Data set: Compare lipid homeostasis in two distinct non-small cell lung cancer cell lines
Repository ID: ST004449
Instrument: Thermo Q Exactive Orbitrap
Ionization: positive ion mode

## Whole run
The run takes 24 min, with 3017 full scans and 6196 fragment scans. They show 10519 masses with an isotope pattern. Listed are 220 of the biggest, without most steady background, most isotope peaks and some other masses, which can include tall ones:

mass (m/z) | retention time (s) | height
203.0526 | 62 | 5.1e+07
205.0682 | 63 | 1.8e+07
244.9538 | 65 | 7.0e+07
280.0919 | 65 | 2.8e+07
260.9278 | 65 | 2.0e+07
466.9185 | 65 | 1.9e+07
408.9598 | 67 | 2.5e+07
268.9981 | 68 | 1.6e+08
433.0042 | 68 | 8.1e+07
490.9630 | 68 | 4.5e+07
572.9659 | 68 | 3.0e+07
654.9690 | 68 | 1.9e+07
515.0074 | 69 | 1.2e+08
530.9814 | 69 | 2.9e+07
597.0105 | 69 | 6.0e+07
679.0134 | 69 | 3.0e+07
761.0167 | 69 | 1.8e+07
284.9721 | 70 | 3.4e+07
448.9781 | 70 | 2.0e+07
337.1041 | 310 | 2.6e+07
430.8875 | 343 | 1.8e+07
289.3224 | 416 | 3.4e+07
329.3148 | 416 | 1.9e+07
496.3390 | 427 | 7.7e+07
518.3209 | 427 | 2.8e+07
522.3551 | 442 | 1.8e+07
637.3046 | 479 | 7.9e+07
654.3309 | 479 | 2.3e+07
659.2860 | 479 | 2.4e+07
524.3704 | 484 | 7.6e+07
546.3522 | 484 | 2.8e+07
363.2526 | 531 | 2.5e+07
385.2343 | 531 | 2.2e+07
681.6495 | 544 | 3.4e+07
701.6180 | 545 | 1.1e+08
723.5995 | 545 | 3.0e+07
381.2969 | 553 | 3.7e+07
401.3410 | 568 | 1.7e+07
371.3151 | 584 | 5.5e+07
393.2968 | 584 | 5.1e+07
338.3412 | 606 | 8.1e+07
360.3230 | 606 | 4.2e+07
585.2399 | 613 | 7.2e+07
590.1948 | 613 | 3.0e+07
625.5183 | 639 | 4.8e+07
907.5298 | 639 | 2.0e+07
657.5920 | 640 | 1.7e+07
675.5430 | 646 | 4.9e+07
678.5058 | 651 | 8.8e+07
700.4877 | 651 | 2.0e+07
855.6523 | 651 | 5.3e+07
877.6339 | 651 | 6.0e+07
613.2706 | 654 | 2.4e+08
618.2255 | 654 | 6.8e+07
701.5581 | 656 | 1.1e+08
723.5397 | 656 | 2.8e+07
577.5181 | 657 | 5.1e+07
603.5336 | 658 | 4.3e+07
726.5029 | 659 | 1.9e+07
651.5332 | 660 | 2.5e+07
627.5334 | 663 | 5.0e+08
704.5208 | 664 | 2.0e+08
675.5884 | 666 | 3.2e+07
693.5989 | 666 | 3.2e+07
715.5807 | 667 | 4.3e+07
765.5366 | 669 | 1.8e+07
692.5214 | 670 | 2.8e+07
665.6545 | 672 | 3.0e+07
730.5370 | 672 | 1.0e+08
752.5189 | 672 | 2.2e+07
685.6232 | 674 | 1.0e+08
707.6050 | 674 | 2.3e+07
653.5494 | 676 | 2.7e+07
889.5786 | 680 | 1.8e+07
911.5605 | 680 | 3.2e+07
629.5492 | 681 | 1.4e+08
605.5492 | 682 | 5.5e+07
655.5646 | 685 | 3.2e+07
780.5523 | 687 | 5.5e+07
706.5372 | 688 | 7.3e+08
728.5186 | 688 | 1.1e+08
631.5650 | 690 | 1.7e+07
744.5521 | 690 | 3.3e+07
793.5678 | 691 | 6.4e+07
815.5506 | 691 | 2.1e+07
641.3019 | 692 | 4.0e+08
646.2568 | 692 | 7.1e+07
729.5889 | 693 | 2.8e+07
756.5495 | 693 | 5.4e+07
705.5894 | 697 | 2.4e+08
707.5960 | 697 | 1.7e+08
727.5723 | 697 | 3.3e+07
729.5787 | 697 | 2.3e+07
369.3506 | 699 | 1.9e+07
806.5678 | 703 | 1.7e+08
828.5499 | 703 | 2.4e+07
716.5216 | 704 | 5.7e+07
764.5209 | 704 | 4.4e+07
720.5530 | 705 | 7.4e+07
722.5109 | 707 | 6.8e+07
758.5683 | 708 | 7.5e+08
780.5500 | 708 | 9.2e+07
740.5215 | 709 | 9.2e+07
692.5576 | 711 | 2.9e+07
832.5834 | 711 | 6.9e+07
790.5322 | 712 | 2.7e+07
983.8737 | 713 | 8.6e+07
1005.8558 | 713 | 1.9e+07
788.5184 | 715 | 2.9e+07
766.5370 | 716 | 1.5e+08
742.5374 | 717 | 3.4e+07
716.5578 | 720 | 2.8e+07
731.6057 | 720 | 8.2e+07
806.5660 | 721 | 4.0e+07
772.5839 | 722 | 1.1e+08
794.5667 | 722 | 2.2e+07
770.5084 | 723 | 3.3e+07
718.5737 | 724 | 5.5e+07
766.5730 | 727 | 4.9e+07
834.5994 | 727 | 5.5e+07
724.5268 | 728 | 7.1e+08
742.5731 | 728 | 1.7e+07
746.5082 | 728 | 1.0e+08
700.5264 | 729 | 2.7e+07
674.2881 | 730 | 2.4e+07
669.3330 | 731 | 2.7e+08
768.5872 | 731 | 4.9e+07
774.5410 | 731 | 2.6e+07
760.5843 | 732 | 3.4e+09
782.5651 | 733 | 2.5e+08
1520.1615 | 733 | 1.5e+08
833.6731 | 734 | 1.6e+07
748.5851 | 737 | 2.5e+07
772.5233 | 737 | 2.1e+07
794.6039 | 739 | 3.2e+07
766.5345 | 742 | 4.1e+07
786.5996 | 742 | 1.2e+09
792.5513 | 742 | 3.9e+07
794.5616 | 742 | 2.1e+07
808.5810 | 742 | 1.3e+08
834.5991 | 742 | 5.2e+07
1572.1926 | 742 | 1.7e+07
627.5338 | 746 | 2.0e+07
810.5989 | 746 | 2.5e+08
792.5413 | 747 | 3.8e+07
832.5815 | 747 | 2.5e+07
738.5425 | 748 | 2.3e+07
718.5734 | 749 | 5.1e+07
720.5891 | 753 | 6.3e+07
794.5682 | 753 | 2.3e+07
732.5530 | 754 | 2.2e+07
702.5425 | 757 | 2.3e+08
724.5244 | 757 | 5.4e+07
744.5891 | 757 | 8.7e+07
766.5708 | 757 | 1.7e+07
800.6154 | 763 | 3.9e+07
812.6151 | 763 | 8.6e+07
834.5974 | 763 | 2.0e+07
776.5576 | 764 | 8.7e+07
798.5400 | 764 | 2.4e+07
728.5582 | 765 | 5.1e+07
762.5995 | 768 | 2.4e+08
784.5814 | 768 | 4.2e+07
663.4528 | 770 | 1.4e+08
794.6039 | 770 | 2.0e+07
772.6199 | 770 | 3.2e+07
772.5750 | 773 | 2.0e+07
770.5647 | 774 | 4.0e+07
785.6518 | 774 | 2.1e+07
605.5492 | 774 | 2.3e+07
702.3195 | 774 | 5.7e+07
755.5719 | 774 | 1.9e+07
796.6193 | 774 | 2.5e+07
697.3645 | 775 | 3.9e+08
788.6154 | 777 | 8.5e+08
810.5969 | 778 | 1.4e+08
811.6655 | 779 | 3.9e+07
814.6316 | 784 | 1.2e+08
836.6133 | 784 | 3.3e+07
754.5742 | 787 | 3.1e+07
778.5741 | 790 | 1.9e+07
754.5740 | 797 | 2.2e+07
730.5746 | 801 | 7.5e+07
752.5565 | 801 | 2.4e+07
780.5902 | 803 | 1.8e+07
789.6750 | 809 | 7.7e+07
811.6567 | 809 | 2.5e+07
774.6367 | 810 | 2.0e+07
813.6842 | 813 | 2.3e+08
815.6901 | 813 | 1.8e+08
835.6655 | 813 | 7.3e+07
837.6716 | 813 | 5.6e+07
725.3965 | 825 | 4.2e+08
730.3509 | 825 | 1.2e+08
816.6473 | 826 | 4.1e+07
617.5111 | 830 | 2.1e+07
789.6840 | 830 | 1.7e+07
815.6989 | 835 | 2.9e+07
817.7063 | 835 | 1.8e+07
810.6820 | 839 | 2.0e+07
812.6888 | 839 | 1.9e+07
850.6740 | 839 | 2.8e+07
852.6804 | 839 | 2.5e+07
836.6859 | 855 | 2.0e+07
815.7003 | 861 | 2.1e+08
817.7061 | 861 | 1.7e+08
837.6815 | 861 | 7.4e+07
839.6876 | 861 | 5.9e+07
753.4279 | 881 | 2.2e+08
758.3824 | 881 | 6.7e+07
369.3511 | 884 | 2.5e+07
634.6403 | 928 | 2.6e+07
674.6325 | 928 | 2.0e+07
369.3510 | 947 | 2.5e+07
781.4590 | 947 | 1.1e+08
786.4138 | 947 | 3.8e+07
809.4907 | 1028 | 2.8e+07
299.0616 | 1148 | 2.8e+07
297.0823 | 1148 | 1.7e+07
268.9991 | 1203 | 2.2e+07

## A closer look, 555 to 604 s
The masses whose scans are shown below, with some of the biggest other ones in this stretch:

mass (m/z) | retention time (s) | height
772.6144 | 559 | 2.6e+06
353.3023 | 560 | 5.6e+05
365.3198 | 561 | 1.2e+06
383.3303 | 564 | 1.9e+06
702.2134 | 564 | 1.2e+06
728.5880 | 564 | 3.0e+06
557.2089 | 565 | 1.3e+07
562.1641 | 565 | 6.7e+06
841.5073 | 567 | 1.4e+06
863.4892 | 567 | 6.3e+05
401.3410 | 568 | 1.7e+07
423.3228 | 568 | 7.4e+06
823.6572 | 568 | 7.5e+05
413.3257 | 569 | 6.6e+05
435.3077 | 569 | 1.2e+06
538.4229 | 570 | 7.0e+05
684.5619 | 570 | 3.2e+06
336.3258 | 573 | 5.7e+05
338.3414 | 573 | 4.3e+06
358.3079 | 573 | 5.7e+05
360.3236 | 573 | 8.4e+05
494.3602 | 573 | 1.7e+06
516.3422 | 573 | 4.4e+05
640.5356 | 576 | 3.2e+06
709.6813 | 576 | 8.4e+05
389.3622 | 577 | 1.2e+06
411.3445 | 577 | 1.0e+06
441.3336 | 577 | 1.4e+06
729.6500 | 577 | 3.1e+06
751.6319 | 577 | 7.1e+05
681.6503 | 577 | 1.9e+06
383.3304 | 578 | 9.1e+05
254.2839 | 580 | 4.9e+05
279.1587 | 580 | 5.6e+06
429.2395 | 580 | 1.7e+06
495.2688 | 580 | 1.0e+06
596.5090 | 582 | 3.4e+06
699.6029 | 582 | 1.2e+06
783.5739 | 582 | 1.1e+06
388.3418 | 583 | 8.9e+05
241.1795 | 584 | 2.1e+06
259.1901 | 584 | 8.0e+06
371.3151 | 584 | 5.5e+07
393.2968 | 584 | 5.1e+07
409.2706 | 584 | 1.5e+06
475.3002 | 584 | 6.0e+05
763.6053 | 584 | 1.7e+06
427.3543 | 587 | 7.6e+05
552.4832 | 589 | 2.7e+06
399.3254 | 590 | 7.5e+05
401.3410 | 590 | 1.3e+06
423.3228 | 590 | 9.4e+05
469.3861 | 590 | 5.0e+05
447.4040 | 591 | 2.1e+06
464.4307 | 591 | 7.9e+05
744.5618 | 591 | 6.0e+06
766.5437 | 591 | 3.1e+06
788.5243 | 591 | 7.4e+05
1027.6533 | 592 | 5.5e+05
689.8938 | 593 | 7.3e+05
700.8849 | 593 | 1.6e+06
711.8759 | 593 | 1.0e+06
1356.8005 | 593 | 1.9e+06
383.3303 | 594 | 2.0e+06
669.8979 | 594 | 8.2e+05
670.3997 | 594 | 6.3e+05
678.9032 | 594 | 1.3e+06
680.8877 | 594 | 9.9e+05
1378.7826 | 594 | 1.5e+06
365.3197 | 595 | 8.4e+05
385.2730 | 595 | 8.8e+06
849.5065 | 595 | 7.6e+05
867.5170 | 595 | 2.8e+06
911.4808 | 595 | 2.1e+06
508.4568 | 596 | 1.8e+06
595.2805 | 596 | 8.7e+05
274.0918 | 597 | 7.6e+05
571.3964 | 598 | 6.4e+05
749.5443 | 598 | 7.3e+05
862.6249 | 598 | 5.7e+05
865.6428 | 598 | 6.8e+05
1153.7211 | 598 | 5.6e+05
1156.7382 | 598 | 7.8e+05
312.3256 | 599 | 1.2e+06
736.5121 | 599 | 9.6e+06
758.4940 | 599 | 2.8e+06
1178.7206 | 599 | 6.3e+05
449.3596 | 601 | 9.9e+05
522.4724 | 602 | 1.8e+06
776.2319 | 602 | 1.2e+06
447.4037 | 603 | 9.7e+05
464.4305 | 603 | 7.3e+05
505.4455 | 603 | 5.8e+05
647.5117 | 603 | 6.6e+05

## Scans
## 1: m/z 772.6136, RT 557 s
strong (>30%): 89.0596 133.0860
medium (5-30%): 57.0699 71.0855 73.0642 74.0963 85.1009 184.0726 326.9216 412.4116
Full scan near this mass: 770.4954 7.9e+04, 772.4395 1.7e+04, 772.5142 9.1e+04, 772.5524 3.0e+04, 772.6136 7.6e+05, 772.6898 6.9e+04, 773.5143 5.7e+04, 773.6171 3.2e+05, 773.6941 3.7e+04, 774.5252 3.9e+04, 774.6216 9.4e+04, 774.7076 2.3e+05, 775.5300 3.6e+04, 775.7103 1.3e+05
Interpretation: [M+NH4]+ of C40H82O12; a weak lead is CCCCCCCCCCCCCCCCCCOCCOCCOCCOCCOCCOCCOCCOCCOCCOCCOCCO or something close to it. Likely class: Organooxygen compounds.
Peaks: m/z 133.0860 C6H13O3+ | m/z 89.0596 C4H9O2+ | m/z 85.1009 C6H13+ | m/z 73.0642 C4H9O+ | m/z 71.0855 C5H11+ | m/z 57.0699 C4H9+

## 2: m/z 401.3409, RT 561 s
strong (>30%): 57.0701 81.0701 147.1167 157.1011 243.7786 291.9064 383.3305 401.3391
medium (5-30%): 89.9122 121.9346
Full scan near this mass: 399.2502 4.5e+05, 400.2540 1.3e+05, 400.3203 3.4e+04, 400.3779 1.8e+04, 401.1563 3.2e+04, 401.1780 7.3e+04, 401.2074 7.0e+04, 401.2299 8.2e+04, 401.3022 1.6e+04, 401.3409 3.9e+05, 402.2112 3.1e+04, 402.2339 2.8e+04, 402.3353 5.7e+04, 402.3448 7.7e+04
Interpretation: Ion formula C27H45O2+; adduct and structure open.
Peaks: m/z 401.3391 C27H45O2+ (precursor) | m/z 383.3305 C27H43O+ (loss of H2O) | m/z 157.1011 C12H13+ | m/z 147.1167 C11H15+ | m/z 81.0701 C6H9+ | m/z 57.0701 C4H9+

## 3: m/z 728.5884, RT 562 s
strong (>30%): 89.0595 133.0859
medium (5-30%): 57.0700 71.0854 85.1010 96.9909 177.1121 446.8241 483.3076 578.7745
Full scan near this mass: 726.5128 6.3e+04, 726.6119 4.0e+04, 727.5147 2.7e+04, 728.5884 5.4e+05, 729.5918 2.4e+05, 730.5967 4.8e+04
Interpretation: [M+NH4]+ of C38H78O11; a weak lead is CCCCCCCCCCCCCCCCCCOCCOCCOCCOCCOCCOCCOCCOCCOCCOCCO or something close to it. Likely class: Organooxygen compounds.
Peaks: m/z 96.9909 C4HO3+ | m/z 85.1010 C6H13+ | m/z 71.0854 C5H11+ | m/z 57.0700 C4H9+

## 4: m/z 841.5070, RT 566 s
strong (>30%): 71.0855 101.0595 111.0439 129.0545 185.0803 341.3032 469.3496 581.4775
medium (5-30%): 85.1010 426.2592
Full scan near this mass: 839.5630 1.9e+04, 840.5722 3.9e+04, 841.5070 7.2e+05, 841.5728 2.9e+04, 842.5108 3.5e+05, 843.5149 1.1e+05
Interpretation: Small ions: 129.0545 C6H9O3+, 111.0439 C6H7O2+, 101.0595 C5H9O2+, 85.1010 C6H13+, 71.0855 C5H11+.

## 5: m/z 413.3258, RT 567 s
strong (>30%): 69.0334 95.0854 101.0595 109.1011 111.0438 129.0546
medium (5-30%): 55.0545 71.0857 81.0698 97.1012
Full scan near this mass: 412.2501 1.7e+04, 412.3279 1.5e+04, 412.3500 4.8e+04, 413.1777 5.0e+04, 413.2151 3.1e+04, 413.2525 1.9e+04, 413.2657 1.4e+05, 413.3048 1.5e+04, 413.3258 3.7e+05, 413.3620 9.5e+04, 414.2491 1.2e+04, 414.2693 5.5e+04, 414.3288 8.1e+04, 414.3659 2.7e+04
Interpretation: Ion formula C24H45O5+; adduct and structure open.
Peaks: m/z 129.0546 C6H9O3+ | m/z 111.0438 C6H7O2+ | m/z 109.1011 C8H13+ | m/z 101.0595 C5H9O2+ | m/z 97.1012 C7H13+ | m/z 95.0854 C7H11+ | m/z 81.0698 C6H9+ | m/z 71.0857 C5H11+ | m/z 69.0334 C4H5O+ | m/z 55.0545 C4H7+

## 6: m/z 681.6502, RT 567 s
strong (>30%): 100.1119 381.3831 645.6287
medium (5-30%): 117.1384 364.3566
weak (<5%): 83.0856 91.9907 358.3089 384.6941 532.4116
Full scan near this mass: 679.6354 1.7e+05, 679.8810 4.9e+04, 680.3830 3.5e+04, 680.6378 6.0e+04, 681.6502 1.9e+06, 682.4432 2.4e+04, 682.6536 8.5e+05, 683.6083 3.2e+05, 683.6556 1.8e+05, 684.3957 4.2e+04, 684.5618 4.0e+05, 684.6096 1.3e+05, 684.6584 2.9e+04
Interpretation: C42H85N2O4+; most likely C42H84N2O4 as [M+H]+. No structure assigned.
Peaks: m/z 645.6287 C42H81N2O2+ (loss of 2 H2O) | m/z 381.3831 C24H49N2O+ | m/z 364.3566 C24H46NO+ | m/z 117.1384 C6H17N2+ | m/z 100.1119 C6H14N+

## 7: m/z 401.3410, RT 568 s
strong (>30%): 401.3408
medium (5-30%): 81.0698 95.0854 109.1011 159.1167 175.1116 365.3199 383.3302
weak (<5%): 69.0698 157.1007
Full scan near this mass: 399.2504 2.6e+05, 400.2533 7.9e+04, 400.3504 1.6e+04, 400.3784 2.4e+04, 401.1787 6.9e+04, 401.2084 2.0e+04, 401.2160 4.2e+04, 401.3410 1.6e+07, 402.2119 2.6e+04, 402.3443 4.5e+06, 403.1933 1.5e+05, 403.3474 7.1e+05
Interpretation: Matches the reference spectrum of 7-Oxocholesterol. Formula C27H44O2, ion [M+H]+, structure CC(C)CCCC(C)C1CCC2C3C(=O)C=C4CC(O)CCC4(C)C3CCC12C.
Peaks: m/z 401.3408 C27H45O2+ (precursor) | m/z 383.3302 C27H43O+ (loss of H2O) | m/z 365.3199 C27H41+ (loss of 2 H2O) | m/z 175.1116 C12H15O+ | m/z 159.1167 C12H15+ | m/z 157.1007 C12H13+ | m/z 109.1011 C8H13+ | m/z 95.0854 C7H11+ | m/z 81.0698 C6H9+ | m/z 69.0698 C5H9+

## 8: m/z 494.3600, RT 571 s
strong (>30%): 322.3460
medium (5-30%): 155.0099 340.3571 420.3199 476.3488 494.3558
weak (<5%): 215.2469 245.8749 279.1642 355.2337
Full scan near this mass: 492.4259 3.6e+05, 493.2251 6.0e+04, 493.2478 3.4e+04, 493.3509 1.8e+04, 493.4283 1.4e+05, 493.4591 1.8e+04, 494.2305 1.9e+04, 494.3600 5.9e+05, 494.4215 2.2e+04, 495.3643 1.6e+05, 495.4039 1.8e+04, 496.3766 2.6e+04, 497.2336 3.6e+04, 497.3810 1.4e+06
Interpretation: Lipid LPE O-20:1 (C25H52NO6P, [M+H]+), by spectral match. The chain is known only by its carbons and double bonds.
Peaks: m/z 494.3558 C25H53NO6P+ (precursor) | m/z 340.3571 C22H46NO+ | m/z 322.3460 C22H44N+ | m/z 155.0099 C3H8O5P+

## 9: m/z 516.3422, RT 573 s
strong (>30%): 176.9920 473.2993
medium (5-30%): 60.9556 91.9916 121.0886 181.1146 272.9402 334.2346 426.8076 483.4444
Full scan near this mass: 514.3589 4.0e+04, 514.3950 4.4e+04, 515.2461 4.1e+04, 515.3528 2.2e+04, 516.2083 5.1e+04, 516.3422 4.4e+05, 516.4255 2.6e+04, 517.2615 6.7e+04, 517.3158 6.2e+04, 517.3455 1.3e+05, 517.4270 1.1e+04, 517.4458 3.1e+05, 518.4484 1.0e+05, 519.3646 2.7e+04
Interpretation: Comes out with scan 8, and together they fit one molecule, C25H52NO6P, as [M+H]+ there and [M+Na]+ here. Tentatively the lipid LPE O-20:1 (C25H52NO6P, [M+Na]+).
Peaks: m/z 473.2993 C23H47NaO6P+ (loss of C2H5N) | m/z 176.9920 C3H7NaO5P+

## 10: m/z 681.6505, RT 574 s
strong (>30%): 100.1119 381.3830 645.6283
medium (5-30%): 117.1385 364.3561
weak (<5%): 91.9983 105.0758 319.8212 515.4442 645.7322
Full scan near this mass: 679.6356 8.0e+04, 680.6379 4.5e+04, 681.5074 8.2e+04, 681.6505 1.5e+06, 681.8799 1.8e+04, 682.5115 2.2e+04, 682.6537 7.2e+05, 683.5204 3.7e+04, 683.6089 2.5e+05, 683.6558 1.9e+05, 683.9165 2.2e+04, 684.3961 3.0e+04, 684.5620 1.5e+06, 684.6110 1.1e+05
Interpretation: C42H85N2O4+; most likely C42H84N2O4 as [M+H]+. No structure assigned.
Peaks: m/z 645.6283 C42H81N2O2+ (loss of 2 H2O) | m/z 381.3830 C24H49N2O+ | m/z 364.3561 C24H46NO+ | m/z 117.1385 C6H17N2+ | m/z 100.1119 C6H14N+ | m/z 91.9983 CH2NO4+

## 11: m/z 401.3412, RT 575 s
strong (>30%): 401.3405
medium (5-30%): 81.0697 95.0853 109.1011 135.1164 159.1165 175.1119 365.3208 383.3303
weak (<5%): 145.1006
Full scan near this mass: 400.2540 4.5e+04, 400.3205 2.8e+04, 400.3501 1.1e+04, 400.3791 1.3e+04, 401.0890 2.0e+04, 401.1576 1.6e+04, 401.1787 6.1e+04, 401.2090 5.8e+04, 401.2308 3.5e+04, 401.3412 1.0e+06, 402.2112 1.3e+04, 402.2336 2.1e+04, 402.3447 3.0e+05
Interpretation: Ion formula C27H45O2+; adduct and structure open. Likely class: Steroids and steroid derivatives.
Peaks: m/z 401.3405 C27H45O2+ (precursor) | m/z 383.3303 C27H43O+ (loss of H2O) | m/z 365.3208 C27H41+ (loss of 2 H2O) | m/z 175.1119 C12H15O+ | m/z 159.1165 C12H15+ | m/z 145.1006 C11H13+ | m/z 135.1164 C10H15+ | m/z 109.1011 C8H13+ | m/z 95.0853 C7H11+ | m/z 81.0697 C6H9+

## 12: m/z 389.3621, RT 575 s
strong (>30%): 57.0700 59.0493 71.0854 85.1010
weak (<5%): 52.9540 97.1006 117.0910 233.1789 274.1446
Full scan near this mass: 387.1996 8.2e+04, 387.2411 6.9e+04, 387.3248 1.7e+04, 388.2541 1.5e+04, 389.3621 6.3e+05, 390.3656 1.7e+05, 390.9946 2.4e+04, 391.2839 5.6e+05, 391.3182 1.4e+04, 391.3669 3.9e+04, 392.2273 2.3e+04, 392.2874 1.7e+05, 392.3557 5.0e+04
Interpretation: C23H49O4+; most likely C23H48O4 as [M+H]+. No structure assigned.
Peaks: m/z 97.1006 C7H13+ | m/z 85.1010 C6H13+ | m/z 71.0854 C5H11+ | m/z 59.0493 C3H7O+ | m/z 57.0700 C4H9+
Possible structures for C23H48O4 [M+H]+ (probability): CCCCCCCCCCCCCCOCC(C)OCC(C)OCC(C)O 18% | 2-[2-(2-tetradecoxypropoxy)propoxy]propan-1-ol, CCCCCCCCCCCCCCOC(C)COC(C)COC(C)CO 6% | not listed 76%

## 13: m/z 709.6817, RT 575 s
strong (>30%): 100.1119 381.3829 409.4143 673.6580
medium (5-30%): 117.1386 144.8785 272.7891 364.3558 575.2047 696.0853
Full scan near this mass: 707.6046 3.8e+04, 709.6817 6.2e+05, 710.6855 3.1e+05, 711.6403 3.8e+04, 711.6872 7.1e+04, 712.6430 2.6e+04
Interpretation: C44H89N2O4+; most likely C44H88N2O4 as [M+H]+. No structure assigned. Likely class: Fatty Acyls.
Peaks: m/z 673.6580 C44H85N2O2+ (loss of 2 H2O) | m/z 409.4143 C26H53N2O+ | m/z 381.3829 C24H49N2O+ | m/z 364.3558 C24H46NO+ | m/z 117.1386 C6H17N2+ | m/z 100.1119 C6H14N+

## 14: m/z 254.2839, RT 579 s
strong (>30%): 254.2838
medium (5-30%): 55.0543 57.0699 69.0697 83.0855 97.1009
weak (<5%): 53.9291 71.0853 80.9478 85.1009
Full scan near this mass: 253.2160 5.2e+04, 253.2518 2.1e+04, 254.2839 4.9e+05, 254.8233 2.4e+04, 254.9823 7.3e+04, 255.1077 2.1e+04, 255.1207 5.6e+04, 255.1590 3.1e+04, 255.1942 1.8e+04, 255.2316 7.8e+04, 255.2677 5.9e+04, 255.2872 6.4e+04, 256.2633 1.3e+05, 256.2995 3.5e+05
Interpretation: Putatively 2-methyl-6-undecylpiperidine (C17H35N, [M+H]+): CCCCCCCCCCCC1CCCC(C)N1 Chain, branch and double-bond positions are not determined.
Peaks: m/z 254.2838 C17H36N+ (precursor) | m/z 97.1009 C7H13+ | m/z 85.1009 C6H13+ | m/z 83.0855 C6H11+ | m/z 71.0853 C5H11+ | m/z 69.0697 C5H9+ | m/z 57.0699 C4H9+ | m/z 55.0543 C4H7+

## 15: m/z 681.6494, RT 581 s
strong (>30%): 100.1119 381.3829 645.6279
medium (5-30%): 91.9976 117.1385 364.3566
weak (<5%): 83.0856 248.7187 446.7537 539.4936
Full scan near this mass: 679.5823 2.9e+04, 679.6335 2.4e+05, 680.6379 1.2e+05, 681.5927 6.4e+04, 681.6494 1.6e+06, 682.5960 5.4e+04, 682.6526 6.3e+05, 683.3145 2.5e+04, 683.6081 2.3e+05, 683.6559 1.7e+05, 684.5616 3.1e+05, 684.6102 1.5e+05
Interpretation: C42H85N2O4+; most likely C42H84N2O4 as [M+H]+. No structure assigned. Likely class: Fatty Acyls.
Peaks: m/z 645.6279 C42H81N2O2+ (loss of 2 H2O) | m/z 381.3829 C24H49N2O+ | m/z 364.3566 C24H46NO+ | m/z 117.1385 C6H17N2+ | m/z 100.1119 C6H14N+ | m/z 91.9976 CH2NO4+

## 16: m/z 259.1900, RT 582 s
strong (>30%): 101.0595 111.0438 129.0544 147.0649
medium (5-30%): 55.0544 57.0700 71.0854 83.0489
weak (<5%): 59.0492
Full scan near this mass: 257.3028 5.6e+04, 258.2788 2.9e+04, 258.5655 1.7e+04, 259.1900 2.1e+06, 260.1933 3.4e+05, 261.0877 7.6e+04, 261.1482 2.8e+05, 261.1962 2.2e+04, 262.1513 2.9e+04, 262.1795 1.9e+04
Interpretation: Likely Mono(2-ethylhexyl) adipate, CCCCC(CC)COC(=O)CCCCC(=O)O or a close isomer (C14H26O4, [M+H]+). Likely class: Fatty Acyls.
Peaks: m/z 147.0649 C6H11O4+ | m/z 129.0544 C6H9O3+ | m/z 111.0438 C6H7O2+ | m/z 101.0595 C5H9O2+ | m/z 83.0489 C5H7O+ | m/z 71.0854 C5H11+ | m/z 57.0700 C4H9+ | m/z 55.0544 C4H7+
Possible structures for C14H26O4 [M+H]+ (probability): Mono(2-ethylhexyl) adipate, CCCCC(CC)COC(=O)CCCCC(=O)O 40% | Diisobutyl adipate, CC(C)COC(=O)CCCCC(=O)OCC(C)C 4% | not listed 56%

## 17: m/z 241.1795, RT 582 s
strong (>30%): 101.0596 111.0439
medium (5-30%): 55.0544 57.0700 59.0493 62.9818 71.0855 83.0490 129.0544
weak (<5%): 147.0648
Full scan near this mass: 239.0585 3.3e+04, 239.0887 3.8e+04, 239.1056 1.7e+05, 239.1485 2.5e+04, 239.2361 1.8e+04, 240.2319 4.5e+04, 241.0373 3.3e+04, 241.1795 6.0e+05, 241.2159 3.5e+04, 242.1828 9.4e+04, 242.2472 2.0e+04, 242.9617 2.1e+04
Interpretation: Elutes with scan 16, and together they fit one molecule, C14H26O4, as [M+H]+ there and [M+H-H2O]+ here. That would make the ion C14H25O3+.
Peaks: m/z 129.0544 C6H9O3+ | m/z 111.0439 C6H7O2+ | m/z 101.0596 C5H9O2+ | m/z 83.0490 C5H7O+ | m/z 71.0855 C5H11+ | m/z 59.0493 C3H7O+ | m/z 57.0700 C4H9+ | m/z 55.0544 C4H7+

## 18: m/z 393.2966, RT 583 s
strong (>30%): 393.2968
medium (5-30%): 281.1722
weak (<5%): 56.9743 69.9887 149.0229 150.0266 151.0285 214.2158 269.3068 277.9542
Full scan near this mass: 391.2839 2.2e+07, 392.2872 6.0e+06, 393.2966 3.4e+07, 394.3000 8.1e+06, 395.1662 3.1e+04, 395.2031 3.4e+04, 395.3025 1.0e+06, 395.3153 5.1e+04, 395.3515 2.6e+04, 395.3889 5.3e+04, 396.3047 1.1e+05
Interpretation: Ion formula C22H42NaO4+; adduct and structure open. This scan alone may not settle the call.

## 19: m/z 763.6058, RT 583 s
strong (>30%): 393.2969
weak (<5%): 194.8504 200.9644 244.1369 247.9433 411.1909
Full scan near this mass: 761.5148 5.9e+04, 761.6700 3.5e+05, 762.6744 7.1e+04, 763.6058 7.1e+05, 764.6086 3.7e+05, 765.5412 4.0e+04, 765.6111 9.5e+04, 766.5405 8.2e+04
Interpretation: Elutes with scan 18, and the two masses fit one molecule, C22H42O4, as [M+Na]+ there and [2M+Na]+ here. So this ion is probably C44H84NaO8+.
Peaks: m/z 393.2969 C22H42NaO4+

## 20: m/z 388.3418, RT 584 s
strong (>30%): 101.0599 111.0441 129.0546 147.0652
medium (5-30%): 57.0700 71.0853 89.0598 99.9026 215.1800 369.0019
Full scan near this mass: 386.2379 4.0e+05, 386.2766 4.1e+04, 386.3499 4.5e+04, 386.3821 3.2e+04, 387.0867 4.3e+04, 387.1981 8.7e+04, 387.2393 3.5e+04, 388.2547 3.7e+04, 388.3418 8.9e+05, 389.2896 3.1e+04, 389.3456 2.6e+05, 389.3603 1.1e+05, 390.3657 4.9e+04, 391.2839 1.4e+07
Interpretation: Appears at about the same time as scan 18, and together they fit one molecule, C22H42O4, as [M+Na]+ there and [M+NH4]+ here. That would make the ion C22H46NO4+.
Peaks: m/z 147.0652 C6H11O4+ | m/z 129.0546 C6H9O3+ | m/z 111.0441 C6H7O2+ | m/z 101.0599 C5H9O2+ | m/z 71.0853 C5H11+ | m/z 57.0700 C4H9+

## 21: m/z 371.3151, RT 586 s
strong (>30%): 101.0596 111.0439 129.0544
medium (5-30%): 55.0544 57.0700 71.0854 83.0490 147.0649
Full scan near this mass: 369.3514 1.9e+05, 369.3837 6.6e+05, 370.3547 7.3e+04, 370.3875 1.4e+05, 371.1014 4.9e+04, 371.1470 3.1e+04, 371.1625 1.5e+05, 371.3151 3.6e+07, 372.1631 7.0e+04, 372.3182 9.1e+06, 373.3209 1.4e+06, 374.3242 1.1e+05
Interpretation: Comes out with scan 18, and together they fit one molecule, C22H42O4, as [M+Na]+ there and [M+H]+ here. C22H42O4, seen as [M+H]+. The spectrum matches Di(2-ethylhexyl) adipate, CCCCC(CC)COC(=O)CCCCC(=O)OCC(CC)CCCC (MSI level 2). (Lipids and lipid-like molecules / Fatty Acyls).
Peaks: m/z 147.0649 C6H11O4+ | m/z 129.0544 C6H9O3+ | m/z 111.0439 C6H7O2+ | m/z 101.0596 C5H9O2+ | m/z 83.0490 C5H7O+ | m/z 71.0854 C5H11+ | m/z 57.0700 C4H9+ | m/z 55.0544 C4H7+

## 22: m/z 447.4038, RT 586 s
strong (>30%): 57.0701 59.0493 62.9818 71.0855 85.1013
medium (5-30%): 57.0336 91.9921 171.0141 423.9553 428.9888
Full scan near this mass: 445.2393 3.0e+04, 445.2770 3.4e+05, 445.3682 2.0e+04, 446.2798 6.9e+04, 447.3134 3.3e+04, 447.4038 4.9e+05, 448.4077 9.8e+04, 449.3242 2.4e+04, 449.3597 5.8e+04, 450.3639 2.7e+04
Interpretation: C26H55O5+; most likely C26H54O5 as [M+H]+. No structure assigned.
Peaks: m/z 85.1013 C6H13+ | m/z 71.0855 C5H11+ | m/z 59.0493 C3H7O+ | m/z 57.0701 C4H9+ | m/z 57.0336 C3H5O+
Possible structures for C26H54O5 [M+H]+ (probability): CCCCCCCCCCCCCCOCC(C)OCC(C)OCC(C)OCC(C)O (in silico) 16% | 2-[2-[2-(2-octadecoxyethoxy)ethoxy]ethoxy]ethanol, CCCCCCCCCCCCCCCCCCOCCOCCOCCOCCO 5% | not listed 79%

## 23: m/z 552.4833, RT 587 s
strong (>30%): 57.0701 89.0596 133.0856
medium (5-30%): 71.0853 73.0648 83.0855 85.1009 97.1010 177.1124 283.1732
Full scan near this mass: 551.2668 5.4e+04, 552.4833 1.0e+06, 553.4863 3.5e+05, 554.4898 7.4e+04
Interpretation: [M+NH4]+ of C30H62O7; a weak lead is CCCCCCCCCCCCCCCCCCOCCOCCOCCOCCOCCOCCO or something close to it. Likely class: Organooxygen compounds.
Peaks: m/z 97.1010 C7H13+ | m/z 85.1009 C6H13+ | m/z 83.0855 C6H11+ | m/z 73.0648 C4H9O+ | m/z 71.0853 C5H11+ | m/z 57.0701 C4H9+

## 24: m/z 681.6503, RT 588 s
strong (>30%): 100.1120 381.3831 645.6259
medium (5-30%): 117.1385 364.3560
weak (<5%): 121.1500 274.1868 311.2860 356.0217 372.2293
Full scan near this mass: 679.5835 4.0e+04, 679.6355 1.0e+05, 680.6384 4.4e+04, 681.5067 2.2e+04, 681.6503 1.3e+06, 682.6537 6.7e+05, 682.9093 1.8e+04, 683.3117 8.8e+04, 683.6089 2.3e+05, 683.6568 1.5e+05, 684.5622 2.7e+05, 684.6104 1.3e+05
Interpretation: C42H85N2O4+; most likely C42H84N2O4 as [M+H]+. No structure assigned.
Peaks: m/z 645.6259 C42H81N2O2+ (loss of 2 H2O) | m/z 381.3831 C24H49N2O+ | m/z 364.3560 C24H46NO+ | m/z 117.1385 C6H17N2+ | m/z 100.1120 C6H14N+

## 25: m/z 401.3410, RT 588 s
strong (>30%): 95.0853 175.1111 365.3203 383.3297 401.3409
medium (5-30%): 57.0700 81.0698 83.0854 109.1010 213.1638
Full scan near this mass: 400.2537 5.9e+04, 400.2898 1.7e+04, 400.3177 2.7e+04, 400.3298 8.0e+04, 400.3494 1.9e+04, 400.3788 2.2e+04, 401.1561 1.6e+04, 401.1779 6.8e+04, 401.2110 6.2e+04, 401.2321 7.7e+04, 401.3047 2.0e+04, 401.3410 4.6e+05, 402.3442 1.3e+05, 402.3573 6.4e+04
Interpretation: Ion formula C27H45O2+; adduct and structure open.
Peaks: m/z 401.3409 C27H45O2+ (precursor) | m/z 383.3297 C27H43O+ (loss of H2O) | m/z 365.3203 C27H41+ (loss of 2 H2O) | m/z 213.1638 C16H21+ | m/z 175.1111 C12H15O+ | m/z 109.1010 C8H13+ | m/z 95.0853 C7H11+ | m/z 83.0854 C6H11+ | m/z 81.0698 C6H9+ | m/z 57.0700 C4H9+

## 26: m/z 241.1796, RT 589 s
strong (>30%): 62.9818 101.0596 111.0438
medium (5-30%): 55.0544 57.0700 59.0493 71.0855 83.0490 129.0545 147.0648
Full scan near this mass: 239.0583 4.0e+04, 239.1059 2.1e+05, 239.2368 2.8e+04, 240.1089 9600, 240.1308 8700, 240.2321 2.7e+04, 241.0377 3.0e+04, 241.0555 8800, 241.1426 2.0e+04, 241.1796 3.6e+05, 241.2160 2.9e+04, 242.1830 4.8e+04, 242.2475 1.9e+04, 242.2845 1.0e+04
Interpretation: Comes out with scan 16, and together they fit one molecule, C14H26O4, as [M+H]+ there and [M+H-H2O]+ here. The ion is then C14H25O3+.
Peaks: m/z 129.0545 C6H9O3+ | m/z 111.0438 C6H7O2+ | m/z 101.0596 C5H9O2+ | m/z 83.0490 C5H7O+ | m/z 71.0855 C5H11+ | m/z 59.0493 C3H7O+ | m/z 57.0700 C4H9+ | m/z 55.0544 C4H7+

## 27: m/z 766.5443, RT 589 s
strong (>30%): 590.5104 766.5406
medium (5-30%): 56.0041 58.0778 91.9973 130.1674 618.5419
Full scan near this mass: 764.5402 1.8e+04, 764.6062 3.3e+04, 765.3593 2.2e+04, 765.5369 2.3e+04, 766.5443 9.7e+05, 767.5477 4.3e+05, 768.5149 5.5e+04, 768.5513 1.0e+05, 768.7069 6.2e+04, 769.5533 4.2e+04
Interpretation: C41H77NNaO10+; most likely C41H77NO10 as [M+Na]+. No structure assigned. This ion alone may not settle the call.
Peaks: m/z 766.5406 C41H77NNaO10+ (precursor) | m/z 618.5419 C37H73NNaO4+ | m/z 590.5104 C35H69NNaO4+ | m/z 91.9973 CH2NO4+

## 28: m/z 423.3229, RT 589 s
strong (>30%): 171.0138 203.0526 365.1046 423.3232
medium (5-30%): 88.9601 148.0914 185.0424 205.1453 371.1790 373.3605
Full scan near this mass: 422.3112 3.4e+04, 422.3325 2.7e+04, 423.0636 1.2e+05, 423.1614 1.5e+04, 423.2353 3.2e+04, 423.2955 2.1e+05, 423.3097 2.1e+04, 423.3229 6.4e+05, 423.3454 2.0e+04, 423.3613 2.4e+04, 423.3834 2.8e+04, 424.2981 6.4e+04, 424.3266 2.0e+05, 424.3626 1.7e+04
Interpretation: Ion formula C27H44NaO2+; adduct and structure open. This ion alone may not settle the call. Much of the strong signal is not assigned to this ion.

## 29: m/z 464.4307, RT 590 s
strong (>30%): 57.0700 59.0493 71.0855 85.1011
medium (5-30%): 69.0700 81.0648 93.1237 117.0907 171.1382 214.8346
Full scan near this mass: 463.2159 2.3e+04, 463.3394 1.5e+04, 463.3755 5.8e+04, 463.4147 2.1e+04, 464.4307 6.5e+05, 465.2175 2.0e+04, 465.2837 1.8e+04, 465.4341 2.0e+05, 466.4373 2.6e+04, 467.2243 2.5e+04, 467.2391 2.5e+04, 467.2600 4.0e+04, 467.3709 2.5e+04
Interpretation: Elutes with scan 22, and together they fit one molecule, C26H54O5, as [M+H]+ there and [M+NH4]+ here. So this ion is probably C26H58NO5+.
Peaks: m/z 171.1382 C10H19O2+ | m/z 117.0907 C6H13O2+ | m/z 85.1011 C6H13+ | m/z 71.0855 C5H11+ | m/z 69.0700 C5H9+ | m/z 59.0493 C3H7O+ | m/z 57.0700 C4H9+
Possible structures for C26H54O5 [M+NH4]+ (probability): CCCCCCCCCCCCCCOCC(C)OCC(C)OCC(C)OCC(C)O (in silico) 15% | not listed 85%

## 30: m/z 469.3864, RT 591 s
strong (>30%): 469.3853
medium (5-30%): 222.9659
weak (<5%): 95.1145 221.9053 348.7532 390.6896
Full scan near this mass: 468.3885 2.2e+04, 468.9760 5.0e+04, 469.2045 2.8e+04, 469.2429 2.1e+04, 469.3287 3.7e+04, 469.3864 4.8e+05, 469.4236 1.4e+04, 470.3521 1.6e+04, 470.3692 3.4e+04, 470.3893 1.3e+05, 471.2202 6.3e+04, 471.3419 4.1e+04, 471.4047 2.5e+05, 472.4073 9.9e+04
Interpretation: Elutes with scan 22, and together they fit one molecule, C26H54O5, as [M+H]+ there and [M+Na]+ here. So this ion is probably C26H54NaO5+.

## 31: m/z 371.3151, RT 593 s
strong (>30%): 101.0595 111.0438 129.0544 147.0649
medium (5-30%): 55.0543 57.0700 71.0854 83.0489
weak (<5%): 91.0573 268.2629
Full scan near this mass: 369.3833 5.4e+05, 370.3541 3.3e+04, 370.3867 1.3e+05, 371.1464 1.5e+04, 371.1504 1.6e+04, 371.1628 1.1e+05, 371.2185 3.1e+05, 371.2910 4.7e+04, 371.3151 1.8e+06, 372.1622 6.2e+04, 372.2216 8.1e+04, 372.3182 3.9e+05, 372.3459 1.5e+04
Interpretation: Elutes with scan 18, and the two masses fit one molecule, C22H42O4, as [M+Na]+ there and [M+H]+ here. C22H42O4, seen as [M+H]+. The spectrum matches Di(2-ethylhexyl) adipate, CCCCC(CC)COC(=O)CCCCC(=O)OCC(CC)CCCC (MSI level 2). Isomers are not excluded.
Peaks: m/z 147.0649 C6H11O4+ | m/z 129.0544 C6H9O3+ | m/z 111.0438 C6H7O2+ | m/z 101.0595 C5H9O2+ | m/z 83.0489 C5H7O+ | m/z 71.0854 C5H11+ | m/z 57.0700 C4H9+ | m/z 55.0543 C4H7+

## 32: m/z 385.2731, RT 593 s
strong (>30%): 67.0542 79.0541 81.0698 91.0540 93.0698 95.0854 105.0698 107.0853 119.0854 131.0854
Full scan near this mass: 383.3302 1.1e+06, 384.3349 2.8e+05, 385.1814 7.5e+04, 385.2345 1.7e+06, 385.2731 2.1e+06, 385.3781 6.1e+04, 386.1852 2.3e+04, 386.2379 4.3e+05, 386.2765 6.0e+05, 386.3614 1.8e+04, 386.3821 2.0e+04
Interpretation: Ion formula C25H37O3+; adduct and structure open.
Peaks: m/z 131.0854 C10H11+ | m/z 119.0854 C9H11+ | m/z 107.0853 C8H11+ | m/z 105.0698 C8H9+ | m/z 95.0854 C7H11+ | m/z 93.0698 C7H9+ | m/z 91.0540 C7H7+ | m/z 81.0698 C6H9+ | m/z 79.0541 C6H7+ | m/z 67.0542 C5H7+

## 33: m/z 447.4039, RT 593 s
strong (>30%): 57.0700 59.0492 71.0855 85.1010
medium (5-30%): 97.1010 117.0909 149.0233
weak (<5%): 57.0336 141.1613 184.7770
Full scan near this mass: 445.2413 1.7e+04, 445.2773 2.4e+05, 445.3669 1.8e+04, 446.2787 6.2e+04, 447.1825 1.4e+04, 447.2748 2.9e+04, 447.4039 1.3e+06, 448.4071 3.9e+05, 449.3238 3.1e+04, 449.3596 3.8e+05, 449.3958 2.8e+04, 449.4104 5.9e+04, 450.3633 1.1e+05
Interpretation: C26H55O5+; most likely C26H54O5 as [M+H]+. No structure assigned. Likely class: Organooxygen compounds.
Peaks: m/z 117.0909 C6H13O2+ | m/z 97.1010 C7H13+ | m/z 85.1010 C6H13+ | m/z 71.0855 C5H11+ | m/z 59.0492 C3H7O+ | m/z 57.0700 C4H9+ | m/z 57.0336 C3H5O+
Possible structures for C26H54O5 [M+H]+ (probability): CCCCCCCCCCCCCCOCC(C)OCC(C)OCC(C)OCC(C)O (in silico) 16% | 2-[2-[2-(2-octadecoxyethoxy)ethoxy]ethoxy]ethanol, CCCCCCCCCCCCCCCCCCOCCOCCOCCOCCO 5% | not listed 79%

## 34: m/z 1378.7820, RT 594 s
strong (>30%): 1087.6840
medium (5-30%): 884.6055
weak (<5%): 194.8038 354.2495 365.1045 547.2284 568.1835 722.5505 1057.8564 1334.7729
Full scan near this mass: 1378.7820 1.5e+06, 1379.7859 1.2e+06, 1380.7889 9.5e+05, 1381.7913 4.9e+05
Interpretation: C65H117N3NaO26+; most likely C65H117N3O26 as [M+Na]+. No structure assigned.
Possible structures for C65H117N3O26 [M+Na]+ (probability): GM2 d18:1/16:0, CCCCCCCCCCCCCC=CC(O)C(COC1OC(CO)C(OC2OC(CO)C(OC3OC(CO)C(O)C(O)C3NC(C)=O)C(OC3(C(=O)O)CC(O)C(NC(C)=O)C(C(O)C(O)CO)O3)C2O)C(O)C1O)NC(=O)CCCCCCCCCCCCCCC 45% | GM2 d20:0/14:1, CCCCC=CCCCCCCCC(=O)NC(COC1OC(CO)C(OC2OC(CO)C(OC3OC(CO)C(O)C(O)C3NC(C)=O)C(OC3(C(=O)O)CC(O)C(NC(C)=O)C(C(O)C(O)CO)O3)C2O)C(O)C1O)C(O)CCCCCCCCCCCCCCCCC 15% | CCCCCCCCCCCCCC=CC(O)C(COC1OC(CO)C(OC2OC(CO)C(OC3OC(COC4(C(=O)O)CC(O)C(NC(C)=O)C(C(O)C(O)CO)O4)C(O)C(O)C3NC(C)=O)C(O)C2O)C(O)C1O)NC(=O)CCCCCCCCCCCCCCC 6% | not listed 34%

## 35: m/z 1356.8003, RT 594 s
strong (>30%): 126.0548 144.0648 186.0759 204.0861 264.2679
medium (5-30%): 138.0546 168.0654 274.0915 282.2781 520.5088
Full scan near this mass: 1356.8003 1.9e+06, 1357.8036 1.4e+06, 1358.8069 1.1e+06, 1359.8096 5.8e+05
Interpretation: Elutes with scan 34, and the two masses fit one molecule, C65H117N3O26, as [M+Na]+ there and [M+H]+ here. The ion is then C65H118N3O26+.
Peaks: m/z 282.2781 C18H36NO+ | m/z 274.0915 C11H16NO7+ | m/z 264.2679 C18H34N+ | m/z 204.0861 C8H14NO5+ | m/z 186.0759 C8H12NO4+ | m/z 168.0654 C8H10NO3+ | m/z 144.0648 C6H10NO3+ | m/z 138.0546 C7H8NO2+ | m/z 126.0548 C6H8NO2+
Possible structures for C65H117N3O26 [M+H]+ (probability): GM2 d18:1/16:0, CCCCCCCCCCCCCC=CC(O)C(COC1OC(CO)C(OC2OC(CO)C(OC3OC(CO)C(O)C(O)C3NC(C)=O)C(OC3(C(=O)O)CC(O)C(NC(C)=O)C(C(O)C(O)CO)O3)C2O)C(O)C1O)NC(=O)CCCCCCCCCCCCCCC 48% | CCCCCCCCCCCCCC=CC(O)C(COC1OC(CO)C(OC2OC(CO)C(OC3OC(COC4(C(=O)O)CC(O)C(NC(C)=O)C(C(O)C(O)CO)O4)C(O)C(O)C3NC(C)=O)C(O)C2O)C(O)C1O)NC(=O)CCCCCCCCCCCCCCC 5% | not listed 47%

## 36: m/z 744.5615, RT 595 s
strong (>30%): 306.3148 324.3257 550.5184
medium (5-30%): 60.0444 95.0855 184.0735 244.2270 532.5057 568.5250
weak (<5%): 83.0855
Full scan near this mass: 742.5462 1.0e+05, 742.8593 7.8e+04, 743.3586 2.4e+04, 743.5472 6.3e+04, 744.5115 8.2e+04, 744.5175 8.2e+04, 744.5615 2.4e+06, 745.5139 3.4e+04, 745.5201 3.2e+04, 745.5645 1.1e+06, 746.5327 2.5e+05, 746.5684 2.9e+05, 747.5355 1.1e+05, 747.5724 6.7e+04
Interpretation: Elutes with scan 27, and together they fit one molecule, C41H77NO10, as [M+Na]+ there and [M+H]+ here. That would make the ion C41H78NO10+.
Peaks: m/z 550.5184 C35H68NO3+ | m/z 532.5057 C35H66NO2+ | m/z 324.3257 C21H42NO+ | m/z 306.3148 C21H40N+ | m/z 244.2270 C14H30NO2+ | m/z 95.0855 C7H11+ | m/z 83.0855 C6H11+ | m/z 60.0444 C2H6NO+
Possible structures for C41H77NO10 [M+H]+ (probability): CCCCCCCCCCCCC(O)C(=O)NC(COC1OC(C(=O)O)C(O)C(O)C1O)C(O)CCCCCCCCCC1CC1CCCCCC 50% | not listed 50%

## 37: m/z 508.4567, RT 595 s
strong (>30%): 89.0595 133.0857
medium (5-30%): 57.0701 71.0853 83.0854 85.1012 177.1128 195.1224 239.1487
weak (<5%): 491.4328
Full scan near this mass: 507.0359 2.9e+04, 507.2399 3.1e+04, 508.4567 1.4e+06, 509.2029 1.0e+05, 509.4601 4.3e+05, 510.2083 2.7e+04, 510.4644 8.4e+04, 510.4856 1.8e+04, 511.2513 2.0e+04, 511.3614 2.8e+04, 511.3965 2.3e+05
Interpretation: C28H62NO6+; most likely C28H58O6 as [M+NH4]+. No structure assigned.
Peaks: m/z 239.1487 C10H23O6+ | m/z 195.1224 C8H19O5+ | m/z 85.1012 C6H13+ | m/z 83.0854 C6H11+ | m/z 71.0853 C5H11+ | m/z 57.0701 C4H9+
Possible structures for C28H58O6 [M+NH4]+ (probability): 2-[2-[2-[2-(2-octadecoxyethoxy)ethoxy]ethoxy]ethoxy]ethanol, CCCCCCCCCCCCCCCCCCOCCOCCOCCOCCOCCO 49% | not listed 51%

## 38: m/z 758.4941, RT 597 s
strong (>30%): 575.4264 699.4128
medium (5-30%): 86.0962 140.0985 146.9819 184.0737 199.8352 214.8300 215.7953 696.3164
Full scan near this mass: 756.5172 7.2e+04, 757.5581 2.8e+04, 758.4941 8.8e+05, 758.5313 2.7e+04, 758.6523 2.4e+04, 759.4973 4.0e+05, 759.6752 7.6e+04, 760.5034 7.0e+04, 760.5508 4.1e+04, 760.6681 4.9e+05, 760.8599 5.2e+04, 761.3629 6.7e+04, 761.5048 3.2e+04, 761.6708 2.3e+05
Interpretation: Tentatively the lipid PC 30:1;O2 (C38H74NO10P, [M+Na]+). This ion alone may not settle the call.
Peaks: m/z 575.4264 C33H60NaO6+ | m/z 146.9819 C2H5NaO4P+ | m/z 86.0962 C5H12N+

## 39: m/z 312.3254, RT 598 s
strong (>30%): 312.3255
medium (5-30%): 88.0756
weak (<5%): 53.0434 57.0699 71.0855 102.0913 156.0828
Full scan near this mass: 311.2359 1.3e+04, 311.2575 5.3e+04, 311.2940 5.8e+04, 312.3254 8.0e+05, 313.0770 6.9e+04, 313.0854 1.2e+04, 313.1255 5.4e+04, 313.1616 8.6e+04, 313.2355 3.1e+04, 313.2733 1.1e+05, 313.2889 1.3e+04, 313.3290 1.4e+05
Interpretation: C20H42NO+; most likely C20H41NO as [M+H]+. No structure assigned.
Peaks: m/z 312.3255 C20H42NO+ (precursor) | m/z 102.0913 C5H12NO+ | m/z 88.0756 C4H10NO+ | m/z 71.0855 C5H11+ | m/z 57.0699 C4H9+
Possible structures for C20H41NO [M+H]+ (probability): 4-hexadecylmorpholine, CCCCCCCCCCCCCCCCN1CCOCC1 16% | Icosanamide, CCCCCCCCCCCCCCCCCCCC(N)=O 7% | not listed 77%

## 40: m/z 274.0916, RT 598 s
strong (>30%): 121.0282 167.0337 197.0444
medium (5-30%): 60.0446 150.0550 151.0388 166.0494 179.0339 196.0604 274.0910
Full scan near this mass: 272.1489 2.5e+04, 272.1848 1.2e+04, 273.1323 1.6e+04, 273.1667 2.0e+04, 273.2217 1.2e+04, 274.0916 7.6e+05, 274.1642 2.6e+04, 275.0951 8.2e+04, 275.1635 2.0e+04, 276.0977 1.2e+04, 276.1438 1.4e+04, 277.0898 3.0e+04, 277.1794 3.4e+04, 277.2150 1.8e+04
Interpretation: Ion formula C11H16NO7+; adduct and structure open. Likely class: Organooxygen compounds.
Peaks: m/z 274.0910 C11H16NO7+ (precursor) | m/z 197.0444 C9H9O5+ (loss of C2H7NO2) | m/z 196.0604 C9H10NO4+ (loss of C2H6O3) | m/z 179.0339 C9H7O4+ | m/z 167.0337 C8H7O4+ | m/z 166.0494 C8H8NO3+ | m/z 151.0388 C8H7O3+ | m/z 150.0550 C8H8NO2+ | m/z 121.0282 C7H5O2+ | m/z 60.0446 C2H6NO+

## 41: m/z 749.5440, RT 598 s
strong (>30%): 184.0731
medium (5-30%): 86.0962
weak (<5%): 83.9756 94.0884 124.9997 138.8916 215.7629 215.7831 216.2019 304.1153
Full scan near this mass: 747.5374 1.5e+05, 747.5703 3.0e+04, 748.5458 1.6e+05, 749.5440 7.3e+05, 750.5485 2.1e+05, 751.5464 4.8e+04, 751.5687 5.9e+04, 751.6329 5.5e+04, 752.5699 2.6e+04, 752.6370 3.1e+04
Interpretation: Ranked ion formulas (unconfirmed): C39H78N2O9P+, score 0.11. Small ions: 86.0962 C5H12N+.

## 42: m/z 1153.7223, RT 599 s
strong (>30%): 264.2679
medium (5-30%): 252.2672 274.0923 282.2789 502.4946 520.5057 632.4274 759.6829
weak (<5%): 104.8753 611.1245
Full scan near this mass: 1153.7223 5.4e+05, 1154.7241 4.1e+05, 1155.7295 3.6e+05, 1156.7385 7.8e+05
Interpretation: [M+H]+ of C57H104N2O21; a weak lead is GM3 d18:1/16:0, CCCCCCCCCCCCCC=CC(O)C(COC1OC(CO)C(OC2OC(CO)C(O)C(OC3(C(=O)O)CC(O)C(NC(C)=O)C(C(O)C(O)CO)O3)C2O)C(O)C1O)NC(=O)CCCCCCCCCCCCCCC or something close to it. Likely class: Sphingolipids.
Peaks: m/z 282.2789 C18H36NO+ | m/z 274.0923 C11H16NO7+ | m/z 264.2679 C18H34N+ | m/z 252.2672 C17H34N+

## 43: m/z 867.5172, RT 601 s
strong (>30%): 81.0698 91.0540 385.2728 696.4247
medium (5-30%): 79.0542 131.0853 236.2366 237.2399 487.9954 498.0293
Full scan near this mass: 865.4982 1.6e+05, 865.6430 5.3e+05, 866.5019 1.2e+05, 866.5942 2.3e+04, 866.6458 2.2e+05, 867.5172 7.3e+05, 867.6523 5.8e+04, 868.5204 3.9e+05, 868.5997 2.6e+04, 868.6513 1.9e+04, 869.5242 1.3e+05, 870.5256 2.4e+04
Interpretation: Small ions: 131.0853 C10H11+, 91.0540 C7H7+, 81.0698 C6H9+, 79.0542 C6H7+. Commonly read as 91.0540 (benzyl or tropylium), though other structures fit.

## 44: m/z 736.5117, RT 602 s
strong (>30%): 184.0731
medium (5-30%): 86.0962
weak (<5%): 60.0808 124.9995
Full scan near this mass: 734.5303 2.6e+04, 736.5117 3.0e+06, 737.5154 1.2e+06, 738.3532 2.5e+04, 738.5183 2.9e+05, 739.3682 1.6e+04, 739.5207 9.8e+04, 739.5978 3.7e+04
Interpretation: Comes out with scan 38, and the two masses fit one molecule, C38H74NO10P, as [M+Na]+ there and [M+H]+ here. Tentatively the lipid PC 30:1;O2 (C38H74NO10P, [M+H]+).
Peaks: m/z 184.0731 C5H15NO4P+ | m/z 86.0962 C5H12N+

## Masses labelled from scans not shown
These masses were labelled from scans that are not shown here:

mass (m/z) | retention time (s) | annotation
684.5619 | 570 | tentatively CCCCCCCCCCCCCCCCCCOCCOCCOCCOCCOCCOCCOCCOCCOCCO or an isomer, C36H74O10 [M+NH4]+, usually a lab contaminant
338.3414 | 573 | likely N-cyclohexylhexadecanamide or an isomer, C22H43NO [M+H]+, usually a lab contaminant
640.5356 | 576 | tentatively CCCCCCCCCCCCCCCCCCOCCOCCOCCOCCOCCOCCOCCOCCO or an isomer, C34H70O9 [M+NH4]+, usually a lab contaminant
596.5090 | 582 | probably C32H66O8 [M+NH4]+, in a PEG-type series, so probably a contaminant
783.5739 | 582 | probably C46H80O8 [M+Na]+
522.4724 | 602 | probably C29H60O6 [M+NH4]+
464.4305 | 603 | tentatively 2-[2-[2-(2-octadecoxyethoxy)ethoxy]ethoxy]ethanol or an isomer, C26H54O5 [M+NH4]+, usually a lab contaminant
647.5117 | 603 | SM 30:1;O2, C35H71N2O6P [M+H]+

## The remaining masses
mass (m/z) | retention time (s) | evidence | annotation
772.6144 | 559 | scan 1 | tentatively CCCCCCCCCCCCCCCCCCOCCOCCOCCOCCOCCOCCOCCOCCOCCOCCOCCO or an isomer, C40H82O12 [M+NH4]+, usually a lab contaminant
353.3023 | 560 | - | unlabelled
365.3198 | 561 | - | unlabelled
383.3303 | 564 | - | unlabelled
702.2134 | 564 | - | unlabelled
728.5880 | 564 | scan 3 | tentatively CCCCCCCCCCCCCCCCCCOCCOCCOCCOCCOCCOCCOCCOCCOCCOCCO or an isomer, C38H78O11 [M+NH4]+, usually a lab contaminant
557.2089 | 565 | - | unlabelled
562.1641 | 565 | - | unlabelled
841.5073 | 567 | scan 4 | unlabelled
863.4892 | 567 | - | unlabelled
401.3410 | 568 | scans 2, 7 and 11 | putatively 7-Oxocholesterol, C27H44O2 [M+H]+
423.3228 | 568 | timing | probably [M+Na]+ of the molecule that gives 401.3410 (putatively 7-Oxocholesterol)
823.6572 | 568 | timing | probably [2M+Na]+ of the molecule that gives 401.3410 (putatively 7-Oxocholesterol)
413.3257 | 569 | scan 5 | C24H45O5+
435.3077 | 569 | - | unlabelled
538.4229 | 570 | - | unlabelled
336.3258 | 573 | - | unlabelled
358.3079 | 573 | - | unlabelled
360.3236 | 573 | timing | probably [M+Na]+ of the molecule that gives 338.3414 (likely N-cyclohexylhexadecanamide or an isomer), usually a lab contaminant
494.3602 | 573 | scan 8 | putatively LPE O-20:1, C25H52NO6P [M+H]+
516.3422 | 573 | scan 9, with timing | probably [M+Na]+ of the molecule that gives 494.3602 (putatively LPE O-20:1)
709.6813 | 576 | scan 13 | probably C44H88N2O4 [M+H]+
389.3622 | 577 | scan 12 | probably C23H48O4 [M+H]+
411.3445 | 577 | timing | probably [M+Na]+ of the molecule that gives 389.3622 (C23H48O4)
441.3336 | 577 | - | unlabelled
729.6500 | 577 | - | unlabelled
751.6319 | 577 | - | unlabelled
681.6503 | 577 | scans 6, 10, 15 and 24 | probably C42H84N2O4 [M+H]+
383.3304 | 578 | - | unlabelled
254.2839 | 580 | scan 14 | putatively 2-methyl-6-undecylpiperidine or an isomer, C17H35N [M+H]+
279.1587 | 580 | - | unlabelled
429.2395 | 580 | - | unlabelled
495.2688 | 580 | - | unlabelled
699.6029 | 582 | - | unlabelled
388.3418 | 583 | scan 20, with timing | probably [M+NH4]+ of the molecule that gives 371.3151 (putatively Di(2-ethylhexyl) adipate), usually a lab contaminant
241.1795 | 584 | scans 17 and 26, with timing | probably [M+H-H2O]+ of the molecule that gives 259.1901 (likely Mono(2-ethylhexyl) adipate or an isomer), usually a lab contaminant
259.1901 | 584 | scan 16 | likely Mono(2-ethylhexyl) adipate or an isomer, C14H26O4 [M+H]+, usually a lab contaminant
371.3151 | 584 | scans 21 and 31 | putatively Di(2-ethylhexyl) adipate, C22H42O4 [M+H]+, usually a lab contaminant
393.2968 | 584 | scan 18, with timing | probably [M+Na]+ of the molecule that gives 371.3151 (putatively Di(2-ethylhexyl) adipate), usually a lab contaminant
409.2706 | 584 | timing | probably [M+K]+ of the molecule that gives 371.3151 (putatively Di(2-ethylhexyl) adipate), usually a lab contaminant
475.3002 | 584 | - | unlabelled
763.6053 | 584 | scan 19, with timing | probably [2M+Na]+ of the molecule that gives 371.3151 (putatively Di(2-ethylhexyl) adipate), usually a lab contaminant
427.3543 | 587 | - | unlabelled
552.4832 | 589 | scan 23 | tentatively CCCCCCCCCCCCCCCCCCOCCOCCOCCOCCOCCOCCO or an isomer, C30H62O7 [M+NH4]+, usually a lab contaminant
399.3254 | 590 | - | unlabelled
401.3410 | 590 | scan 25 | C27H45O2+
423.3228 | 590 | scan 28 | probably C27H44NaO2+ (the spectrum may be mixed)
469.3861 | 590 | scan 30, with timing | probably [M+Na]+ of the molecule that gives 447.4040 (C26H54O5)
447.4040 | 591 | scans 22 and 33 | probably C26H54O5 [M+H]+
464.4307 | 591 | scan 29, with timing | probably [M+NH4]+ of the molecule that gives 447.4040 (C26H54O5)
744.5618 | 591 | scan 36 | probably C41H77NO10 [M+H]+
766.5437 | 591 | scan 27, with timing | probably [M+Na]+ of the molecule that gives 744.5618 (C41H77NO10)
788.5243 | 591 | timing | probably [M+2Na-H]+ of the molecule that gives 744.5618 (C41H77NO10)
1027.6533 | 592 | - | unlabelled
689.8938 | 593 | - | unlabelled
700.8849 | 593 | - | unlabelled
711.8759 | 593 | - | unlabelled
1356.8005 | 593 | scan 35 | probably C65H117N3O26 [M+H]+
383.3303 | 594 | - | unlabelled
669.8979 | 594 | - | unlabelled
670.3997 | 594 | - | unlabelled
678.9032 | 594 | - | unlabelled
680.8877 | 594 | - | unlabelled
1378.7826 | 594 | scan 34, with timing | probably [M+Na]+ of the molecule that gives 1356.8005 (C65H117N3O26)
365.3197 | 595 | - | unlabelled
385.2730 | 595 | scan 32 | C25H37O3+
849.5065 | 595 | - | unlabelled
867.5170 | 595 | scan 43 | unlabelled
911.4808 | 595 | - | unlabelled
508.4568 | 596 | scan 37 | probably C28H58O6 [M+NH4]+, in a PEG-type series, so probably a contaminant
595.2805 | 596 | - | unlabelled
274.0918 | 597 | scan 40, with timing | C11H16NO7+, probably an in-source fragment of the molecule that gives 1153.7211 (tentatively GM3 d18:1/16:0 or an isomer)
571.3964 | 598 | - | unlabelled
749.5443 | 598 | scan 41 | unlabelled
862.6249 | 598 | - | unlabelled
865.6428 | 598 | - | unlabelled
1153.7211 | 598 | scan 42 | tentatively GM3 d18:1/16:0 or an isomer, C57H104N2O21 [M+H]+
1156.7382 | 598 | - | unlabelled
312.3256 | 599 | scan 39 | probably C20H41NO [M+H]+
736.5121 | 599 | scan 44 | tentatively PC 30:1;O2, C38H74NO10P [M+H]+
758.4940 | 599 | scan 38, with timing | probably [M+Na]+ of the molecule that gives 736.5121 (tentatively PC 30:1;O2)
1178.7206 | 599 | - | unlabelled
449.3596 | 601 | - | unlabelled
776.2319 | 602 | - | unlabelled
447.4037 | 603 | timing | probably [M+H]+ of the molecule that gives 464.4305 (C26H54O5), usually a lab contaminant
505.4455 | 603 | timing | probably [M+H]+ of the molecule that gives 522.4724 (C29H60O6)

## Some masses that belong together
- At 568 s, 3 masses probably come from one molecule, putatively 7-Oxocholesterol (C27H44O2): 401.3410 [M+H]+, 423.3228 [M+Na]+ and 823.6572 [2M+Na]+.
- At 573 s, 2 masses probably come from one molecule, putatively LPE O-20:1 (C25H52NO6P): 494.3602 [M+H]+ and 516.3422 [M+Na]+.
- At 573 s, 2 masses probably come from one molecule, likely N-cyclohexylhexadecanamide or an isomer (C22H43NO), usually a lab contaminant: 338.3414 [M+H]+ and 360.3236 [M+Na]+.
- At 577 s, 2 masses probably come from one molecule, C23H48O4: 389.3622 [M+H]+ and 411.3445 [M+Na]+.
- At 584 s, 5 masses probably come from one molecule, putatively Di(2-ethylhexyl) adipate (C22H42O4), usually a lab contaminant: 371.3151 [M+H]+, 393.2968 [M+Na]+, 388.3418 [M+NH4]+, 409.2706 [M+K]+ and 763.6053 [2M+Na]+.
- At 584 s, 2 masses probably come from one molecule, likely Mono(2-ethylhexyl) adipate or an isomer (C14H26O4), usually a lab contaminant: 259.1901 [M+H]+ and 241.1795 [M+H-H2O]+.
- At 591 s, 3 masses probably come from one molecule, C41H77NO10: 744.5618 [M+H]+, 766.5437 [M+Na]+ and 788.5243 [M+2Na-H]+.
- At 591 s, 3 masses probably come from one molecule, C26H54O5: 447.4040 [M+H]+, 469.3861 [M+Na]+ and 464.4307 [M+NH4]+.
- At 593 s, 2 masses probably come from one molecule, C65H117N3O26: 1356.8005 [M+H]+ and 1378.7826 [M+Na]+.
- At 598 s, 2 masses probably come from one molecule, tentatively GM3 d18:1/16:0 or an isomer (C57H104N2O21): 1153.7211 [M+H]+ and 274.0918 fragment.
- At 599 s, 2 masses probably come from one molecule, tentatively PC 30:1;O2 (C38H74NO10P): 736.5121 [M+H]+ and 758.4940 [M+Na]+.
- At 602 s, 2 masses probably come from one molecule, C29H60O6: 522.4724 [M+NH4]+ and 505.4455 [M+H]+.
- At 603 s, 2 masses probably come from one molecule, tentatively 2-[2-[2-(2-octadecoxyethoxy)ethoxy]ethoxy]ethanol or an isomer (C26H54O5), usually a lab contaminant: 464.4305 [M+NH4]+ and 447.4037 [M+H]+.